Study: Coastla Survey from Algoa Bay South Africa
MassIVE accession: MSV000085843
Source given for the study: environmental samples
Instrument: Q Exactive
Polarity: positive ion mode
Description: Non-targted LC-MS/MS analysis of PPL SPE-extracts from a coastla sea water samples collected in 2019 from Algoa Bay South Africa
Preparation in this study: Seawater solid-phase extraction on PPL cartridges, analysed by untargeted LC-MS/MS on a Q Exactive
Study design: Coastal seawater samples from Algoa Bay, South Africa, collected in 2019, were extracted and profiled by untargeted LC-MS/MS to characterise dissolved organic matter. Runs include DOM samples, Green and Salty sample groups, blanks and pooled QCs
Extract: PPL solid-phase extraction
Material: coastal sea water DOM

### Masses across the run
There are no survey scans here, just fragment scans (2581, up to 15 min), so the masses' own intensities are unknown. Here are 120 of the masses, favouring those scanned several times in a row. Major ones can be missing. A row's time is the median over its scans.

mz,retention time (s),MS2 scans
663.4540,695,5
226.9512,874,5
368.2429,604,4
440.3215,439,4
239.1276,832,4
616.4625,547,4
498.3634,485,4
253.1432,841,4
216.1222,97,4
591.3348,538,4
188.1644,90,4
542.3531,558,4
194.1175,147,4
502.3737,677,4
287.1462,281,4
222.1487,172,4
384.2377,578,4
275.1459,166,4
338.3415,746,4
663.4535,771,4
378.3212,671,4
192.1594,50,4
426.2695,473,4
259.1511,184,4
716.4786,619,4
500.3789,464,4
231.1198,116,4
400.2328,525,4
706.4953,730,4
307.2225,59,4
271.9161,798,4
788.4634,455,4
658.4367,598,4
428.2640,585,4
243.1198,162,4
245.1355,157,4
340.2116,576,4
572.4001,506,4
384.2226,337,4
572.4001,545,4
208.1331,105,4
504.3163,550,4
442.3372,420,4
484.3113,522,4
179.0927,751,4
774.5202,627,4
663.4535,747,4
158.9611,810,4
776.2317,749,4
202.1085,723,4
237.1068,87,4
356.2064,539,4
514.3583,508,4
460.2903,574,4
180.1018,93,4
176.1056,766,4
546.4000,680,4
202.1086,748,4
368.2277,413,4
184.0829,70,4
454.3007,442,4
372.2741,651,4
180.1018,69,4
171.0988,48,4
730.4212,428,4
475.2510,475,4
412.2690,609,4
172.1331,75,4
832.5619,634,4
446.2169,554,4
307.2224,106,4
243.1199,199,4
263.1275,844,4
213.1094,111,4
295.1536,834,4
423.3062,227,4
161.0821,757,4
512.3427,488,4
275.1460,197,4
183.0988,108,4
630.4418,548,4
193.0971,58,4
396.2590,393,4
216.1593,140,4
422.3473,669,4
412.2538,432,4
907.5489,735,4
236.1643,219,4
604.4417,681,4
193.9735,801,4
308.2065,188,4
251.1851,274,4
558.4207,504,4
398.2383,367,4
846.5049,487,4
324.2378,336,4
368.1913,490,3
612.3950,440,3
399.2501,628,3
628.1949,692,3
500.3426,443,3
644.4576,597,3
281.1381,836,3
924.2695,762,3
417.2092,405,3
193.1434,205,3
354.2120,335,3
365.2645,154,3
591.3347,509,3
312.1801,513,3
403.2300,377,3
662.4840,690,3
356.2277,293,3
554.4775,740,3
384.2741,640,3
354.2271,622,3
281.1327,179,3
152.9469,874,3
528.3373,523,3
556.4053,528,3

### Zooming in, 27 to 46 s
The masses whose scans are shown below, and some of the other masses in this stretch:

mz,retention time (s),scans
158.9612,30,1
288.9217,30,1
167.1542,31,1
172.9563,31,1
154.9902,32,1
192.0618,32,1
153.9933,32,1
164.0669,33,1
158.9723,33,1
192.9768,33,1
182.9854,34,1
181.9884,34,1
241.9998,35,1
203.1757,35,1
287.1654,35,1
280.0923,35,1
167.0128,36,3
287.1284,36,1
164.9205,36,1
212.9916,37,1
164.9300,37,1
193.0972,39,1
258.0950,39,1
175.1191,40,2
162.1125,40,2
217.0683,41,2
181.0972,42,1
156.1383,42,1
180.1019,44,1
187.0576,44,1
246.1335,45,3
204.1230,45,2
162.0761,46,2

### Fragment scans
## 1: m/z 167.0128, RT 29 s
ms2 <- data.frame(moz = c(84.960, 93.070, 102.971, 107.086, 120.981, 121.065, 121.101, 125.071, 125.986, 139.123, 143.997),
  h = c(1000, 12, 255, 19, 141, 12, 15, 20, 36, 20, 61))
Reads as inorganic or metal-containing ion. Confidence 0.80.

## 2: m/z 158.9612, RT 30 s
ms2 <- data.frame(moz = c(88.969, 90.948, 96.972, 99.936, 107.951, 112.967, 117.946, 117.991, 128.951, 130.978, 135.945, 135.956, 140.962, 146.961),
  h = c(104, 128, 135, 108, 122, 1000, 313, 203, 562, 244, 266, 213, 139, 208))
Reads as inorganic or metal-containing ion. Confidence 0.80.

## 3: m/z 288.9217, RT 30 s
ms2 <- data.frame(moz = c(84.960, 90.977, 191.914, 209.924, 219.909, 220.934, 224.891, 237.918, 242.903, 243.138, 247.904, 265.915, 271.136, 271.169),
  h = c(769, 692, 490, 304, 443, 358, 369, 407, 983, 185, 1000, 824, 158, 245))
Reads as inorganic or metal-containing ion. Confidence 0.65.

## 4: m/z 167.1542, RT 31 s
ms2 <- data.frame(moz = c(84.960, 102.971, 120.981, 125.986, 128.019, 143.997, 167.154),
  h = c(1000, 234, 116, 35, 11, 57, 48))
Reads as inorganic or metal-containing ion. This scan alone may not settle the call. Confidence 0.78.

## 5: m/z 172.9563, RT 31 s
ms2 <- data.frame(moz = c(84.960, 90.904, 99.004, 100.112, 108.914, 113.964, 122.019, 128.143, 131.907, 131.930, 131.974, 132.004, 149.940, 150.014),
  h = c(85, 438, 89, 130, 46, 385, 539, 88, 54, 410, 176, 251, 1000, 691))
Reads as iron adduct ion (FeC4H6N2Cl+). Confidence 0.97.

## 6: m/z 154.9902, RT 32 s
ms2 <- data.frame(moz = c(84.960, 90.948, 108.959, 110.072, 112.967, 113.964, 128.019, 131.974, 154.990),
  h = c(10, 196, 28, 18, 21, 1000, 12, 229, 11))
Reads as inorganic or metal-containing ion. Confidence 0.80.

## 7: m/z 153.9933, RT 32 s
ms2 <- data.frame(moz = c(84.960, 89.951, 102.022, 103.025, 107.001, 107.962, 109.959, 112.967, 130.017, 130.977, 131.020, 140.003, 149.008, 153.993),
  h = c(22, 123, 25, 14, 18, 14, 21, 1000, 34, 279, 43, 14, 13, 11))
Reads as inorganic or metal-containing ion. Confidence 0.80.

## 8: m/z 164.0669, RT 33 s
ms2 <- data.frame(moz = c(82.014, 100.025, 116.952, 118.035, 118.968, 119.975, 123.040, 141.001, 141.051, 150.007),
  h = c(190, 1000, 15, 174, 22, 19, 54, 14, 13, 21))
Reads as magnesium adduct ion (MgC6H10N3O+). Confidence 0.56.

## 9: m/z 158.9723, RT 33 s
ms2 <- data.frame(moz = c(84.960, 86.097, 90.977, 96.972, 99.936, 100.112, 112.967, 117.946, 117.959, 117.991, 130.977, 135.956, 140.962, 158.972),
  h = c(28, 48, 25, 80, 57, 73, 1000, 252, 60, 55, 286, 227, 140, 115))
Reads as inorganic or metal-containing ion. Confidence 0.80.

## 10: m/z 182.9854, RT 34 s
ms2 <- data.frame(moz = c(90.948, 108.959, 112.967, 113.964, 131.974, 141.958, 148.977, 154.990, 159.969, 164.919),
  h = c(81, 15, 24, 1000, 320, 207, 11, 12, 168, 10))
Reads as inorganic or metal-containing ion. Confidence 0.80.

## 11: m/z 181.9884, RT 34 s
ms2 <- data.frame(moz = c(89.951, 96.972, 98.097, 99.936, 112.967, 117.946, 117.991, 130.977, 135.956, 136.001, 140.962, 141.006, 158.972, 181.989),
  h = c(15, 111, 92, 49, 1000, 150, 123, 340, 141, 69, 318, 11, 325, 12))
Reads as inorganic or metal-containing ion. Confidence 0.80.

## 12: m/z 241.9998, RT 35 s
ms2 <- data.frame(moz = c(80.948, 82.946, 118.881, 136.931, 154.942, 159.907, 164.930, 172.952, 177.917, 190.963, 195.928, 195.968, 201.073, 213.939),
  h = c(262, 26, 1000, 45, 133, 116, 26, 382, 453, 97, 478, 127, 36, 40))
Reads as inorganic or metal-containing ion. Confidence 0.65.

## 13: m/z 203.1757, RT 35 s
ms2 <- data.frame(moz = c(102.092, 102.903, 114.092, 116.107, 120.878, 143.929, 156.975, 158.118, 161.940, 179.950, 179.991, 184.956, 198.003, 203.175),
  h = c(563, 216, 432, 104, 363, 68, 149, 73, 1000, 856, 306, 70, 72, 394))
Possibly a dimer of the ion at 102.092. Low-mass fragments fit 158.118 C8H16NO2+, 116.107 C6H14NO+, 114.092 C6H12NO+, 102.092 C5H12NO+. No confident formula. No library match.

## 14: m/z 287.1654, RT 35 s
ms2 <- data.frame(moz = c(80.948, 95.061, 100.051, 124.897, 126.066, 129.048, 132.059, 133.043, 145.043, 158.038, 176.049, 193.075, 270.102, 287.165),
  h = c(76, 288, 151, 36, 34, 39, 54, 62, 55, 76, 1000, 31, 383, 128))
Low-mass fragments fit 100.051 C3H6N3O+, 95.061 C5H7N2+. No confident formula. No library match.

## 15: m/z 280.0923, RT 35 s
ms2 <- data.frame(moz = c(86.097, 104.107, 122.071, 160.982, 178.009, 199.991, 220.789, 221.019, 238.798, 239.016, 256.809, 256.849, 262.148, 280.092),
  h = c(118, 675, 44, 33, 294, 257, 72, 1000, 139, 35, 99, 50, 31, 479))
Tentatively Glycero-3-phosphocholine, C[N+](C)(C)CCOP(=O)([O-])OCC(O)CO (C8H20NO6P, [M+Na]+). This scan alone may not settle the call. Confidence 0.63.
Structure candidates for C8H20NO6P [M+Na]+, most likely first: 0.63 Glycero-3-phosphocholine, C[N+](C)(C)CCOP(=O)([O-])OCC(O)CO; 0.37 other
Peaks: 280.092 C8H20NNaO6P+ precursor; 221.019 C5H11NaO6P+ (loss of C3H9N); 104.107 C5H14NO+; 86.097 C5H12N+

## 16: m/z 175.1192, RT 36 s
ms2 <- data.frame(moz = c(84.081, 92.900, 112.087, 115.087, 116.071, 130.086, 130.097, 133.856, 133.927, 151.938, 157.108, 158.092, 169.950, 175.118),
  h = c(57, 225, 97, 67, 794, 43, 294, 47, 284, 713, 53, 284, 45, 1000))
Ion C6H15N4O2+, likely [M+H]+ of C6H14N4O2; structure open. Confidence 0.95.
Structure candidates for C6H14N4O2 [M+H]+, most likely first: 0.37 Arginine, NC(N)=NCCCC(N)C(=O)O; 0.63 other
Peaks: 175.118 C6H15N4O2+ precursor; 158.092 C6H12N3O2+ (loss of NH3); 157.108 C6H13N4O+ (loss of H2O); 130.097 C5H12N3O+ (loss of CH3NO); 116.071 C5H10NO2+ (loss of CH5N3); 115.087 C5H11N2O+ (loss of CH4N2O); 112.087 C5H10N3+ (loss of CH5NO2); 84.081 C5H10N+ (loss of CH5N3O2)

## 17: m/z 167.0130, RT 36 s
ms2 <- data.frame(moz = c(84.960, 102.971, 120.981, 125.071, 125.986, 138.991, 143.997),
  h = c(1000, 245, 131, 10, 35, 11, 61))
Reads as inorganic or metal-containing ion. Confidence 0.80.

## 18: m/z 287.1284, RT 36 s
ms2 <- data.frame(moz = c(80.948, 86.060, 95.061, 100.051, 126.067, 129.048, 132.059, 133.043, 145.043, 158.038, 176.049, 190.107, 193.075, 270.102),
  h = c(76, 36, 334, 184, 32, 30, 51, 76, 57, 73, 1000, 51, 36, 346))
Losses from the precursor: NH3 to 270.102. Low-mass fragments fit 100.051 C3H6N3O+, 95.061 C5H7N2+. Candidate ion formulas, none certain: C10H19N6O2S+ 0.32. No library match.

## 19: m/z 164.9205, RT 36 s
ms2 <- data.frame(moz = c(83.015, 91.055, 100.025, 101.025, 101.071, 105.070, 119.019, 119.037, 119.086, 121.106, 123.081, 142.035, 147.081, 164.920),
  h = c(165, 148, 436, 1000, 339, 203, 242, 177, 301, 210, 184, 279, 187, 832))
No confident formula. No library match.

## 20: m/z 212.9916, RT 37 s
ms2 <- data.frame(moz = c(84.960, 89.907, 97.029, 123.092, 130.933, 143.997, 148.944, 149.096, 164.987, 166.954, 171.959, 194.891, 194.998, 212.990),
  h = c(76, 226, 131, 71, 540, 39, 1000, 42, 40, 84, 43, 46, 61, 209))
No confident formula. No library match.

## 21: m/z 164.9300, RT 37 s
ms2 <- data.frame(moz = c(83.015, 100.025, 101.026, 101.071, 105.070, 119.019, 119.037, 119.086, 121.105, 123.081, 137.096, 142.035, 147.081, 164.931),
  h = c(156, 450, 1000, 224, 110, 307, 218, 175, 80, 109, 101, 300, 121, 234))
No confident formula. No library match.

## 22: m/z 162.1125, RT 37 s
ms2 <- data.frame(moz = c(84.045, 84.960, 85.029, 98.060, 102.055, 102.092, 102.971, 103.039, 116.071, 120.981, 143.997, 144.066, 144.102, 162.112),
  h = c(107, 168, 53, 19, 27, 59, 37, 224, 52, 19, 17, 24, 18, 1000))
The ion is C7H16NO3+. Confidence 1.00.
Peaks: 162.112 C7H16NO3+ precursor; 144.102 C7H14NO2+ (loss of H2O); 116.071 C5H10NO2+ (loss of C2H6O); 103.039 C4H7O3+ (loss of C3H9N); 102.092 C5H12NO+ (loss of C2H4O2); 102.055 C4H8NO2+ (loss of C3H8O); 98.060 C5H8NO+; 85.029 C4H5O2+; 84.045 C4H6NO+

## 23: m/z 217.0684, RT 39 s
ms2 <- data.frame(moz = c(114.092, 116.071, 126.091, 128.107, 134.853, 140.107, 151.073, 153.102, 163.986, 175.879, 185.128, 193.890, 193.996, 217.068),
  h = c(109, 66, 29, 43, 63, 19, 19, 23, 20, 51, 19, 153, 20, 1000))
Reads as inorganic or metal-containing ion. This scan alone may not settle the call. Confidence 0.78.

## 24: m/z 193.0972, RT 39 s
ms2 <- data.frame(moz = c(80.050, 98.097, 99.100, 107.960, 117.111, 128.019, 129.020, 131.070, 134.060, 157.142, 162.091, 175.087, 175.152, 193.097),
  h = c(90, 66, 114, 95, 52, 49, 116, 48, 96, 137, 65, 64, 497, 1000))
Ion formula probably C10H13N2O2+.

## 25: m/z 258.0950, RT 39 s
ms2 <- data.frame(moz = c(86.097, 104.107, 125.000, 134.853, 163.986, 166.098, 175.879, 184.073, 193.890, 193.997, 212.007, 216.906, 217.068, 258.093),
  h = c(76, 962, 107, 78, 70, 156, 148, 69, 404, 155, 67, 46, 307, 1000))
Low-mass fragments fit 166.098 C8H12N3O+, 104.107 C5H14NO+, 86.097 C5H12N+. Often a marker: 104.107 (choline); isomers are possible. No confident formula. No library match.

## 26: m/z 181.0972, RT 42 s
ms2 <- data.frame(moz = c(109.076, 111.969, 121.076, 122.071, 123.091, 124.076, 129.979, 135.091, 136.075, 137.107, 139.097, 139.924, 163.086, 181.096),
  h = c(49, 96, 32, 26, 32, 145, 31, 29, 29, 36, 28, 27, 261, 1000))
The ion is C9H13N2O2+. This scan alone may not settle the call. Confidence 0.97.
Peaks: 181.096 C9H13N2O2+ precursor; 163.086 C9H11N2O+ (loss of H2O); 137.107 C8H13N2+ (loss of CO2); 136.075 C8H10NO+ (loss of CH3NO); 135.091 C8H11N2+ (loss of CH2O2); 124.076 C7H10NO+ (loss of C2H3NO); 123.091 C7H11N2+ (loss of C2H2O2); 121.076 C7H9N2+ (loss of C2H4O2); 109.076 C6H9N2+ (loss of C3H4O2)

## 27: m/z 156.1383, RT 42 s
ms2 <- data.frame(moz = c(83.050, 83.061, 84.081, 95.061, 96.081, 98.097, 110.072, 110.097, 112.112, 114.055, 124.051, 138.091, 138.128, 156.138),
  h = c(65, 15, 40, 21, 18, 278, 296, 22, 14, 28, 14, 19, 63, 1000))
The ion is C9H18NO+. Possibly formed in the source. Confidence 0.99.
Peaks: 156.138 C9H18NO+ precursor; 138.128 C9H16N+ (loss of H2O); 112.112 C7H14N+ (loss of C2H4O); 110.097 C7H12N+ (loss of C2H6O); 98.097 C6H12N+ (loss of C3H6O); 96.081 C6H10N+ (loss of C3H8O); 84.081 C5H10N+ (loss of C4H8O); 83.050 C5H7O+ (loss of C4H11N)

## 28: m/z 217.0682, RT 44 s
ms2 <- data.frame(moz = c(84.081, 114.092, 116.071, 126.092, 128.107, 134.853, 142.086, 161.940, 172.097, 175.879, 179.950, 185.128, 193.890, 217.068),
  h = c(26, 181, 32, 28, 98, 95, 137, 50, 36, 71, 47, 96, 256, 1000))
Reads as inorganic or metal-containing ion. This scan alone may not settle the call. Confidence 0.78.

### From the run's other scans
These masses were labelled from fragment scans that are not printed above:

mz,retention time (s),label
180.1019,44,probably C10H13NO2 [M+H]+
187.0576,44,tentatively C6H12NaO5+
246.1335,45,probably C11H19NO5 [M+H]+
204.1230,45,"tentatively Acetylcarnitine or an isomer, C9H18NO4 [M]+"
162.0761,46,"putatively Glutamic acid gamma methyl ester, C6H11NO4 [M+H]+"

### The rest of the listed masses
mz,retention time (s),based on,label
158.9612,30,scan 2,probably an inorganic or metal-containing ion
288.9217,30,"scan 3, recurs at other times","probably an inorganic or metal-containing ion (perhaps background, or a peak's tail)"
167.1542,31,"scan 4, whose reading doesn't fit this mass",unassigned
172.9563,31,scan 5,probably an iron adduct ion
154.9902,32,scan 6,probably an inorganic or metal-containing ion
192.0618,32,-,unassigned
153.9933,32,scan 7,probably an inorganic or metal-containing ion
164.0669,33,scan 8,probably a magnesium adduct ion
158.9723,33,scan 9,probably an inorganic or metal-containing ion
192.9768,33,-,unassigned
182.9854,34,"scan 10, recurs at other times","probably an inorganic or metal-containing ion (perhaps background, or a peak's tail)"
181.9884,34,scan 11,probably an inorganic or metal-containing ion
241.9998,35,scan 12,probably an inorganic or metal-containing ion
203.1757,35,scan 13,unassigned
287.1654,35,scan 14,unassigned
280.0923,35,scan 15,"tentatively Glycero-3-phosphocholine, C8H20NO6P [M+Na]+"
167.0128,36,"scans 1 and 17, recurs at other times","probably an inorganic or metal-containing ion (perhaps background, or a peak's tail)"
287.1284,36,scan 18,unassigned
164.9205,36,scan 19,unassigned
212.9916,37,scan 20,unassigned
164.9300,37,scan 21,unassigned
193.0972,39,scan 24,tentatively C10H13N2O2+
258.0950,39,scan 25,unassigned
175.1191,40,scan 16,probably C6H14N4O2 [M+H]+
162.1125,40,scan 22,C7H16NO3+
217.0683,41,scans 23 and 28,probably an inorganic or metal-containing ion
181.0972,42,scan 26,probably C9H13N2O2+
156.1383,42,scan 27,C9H18NO+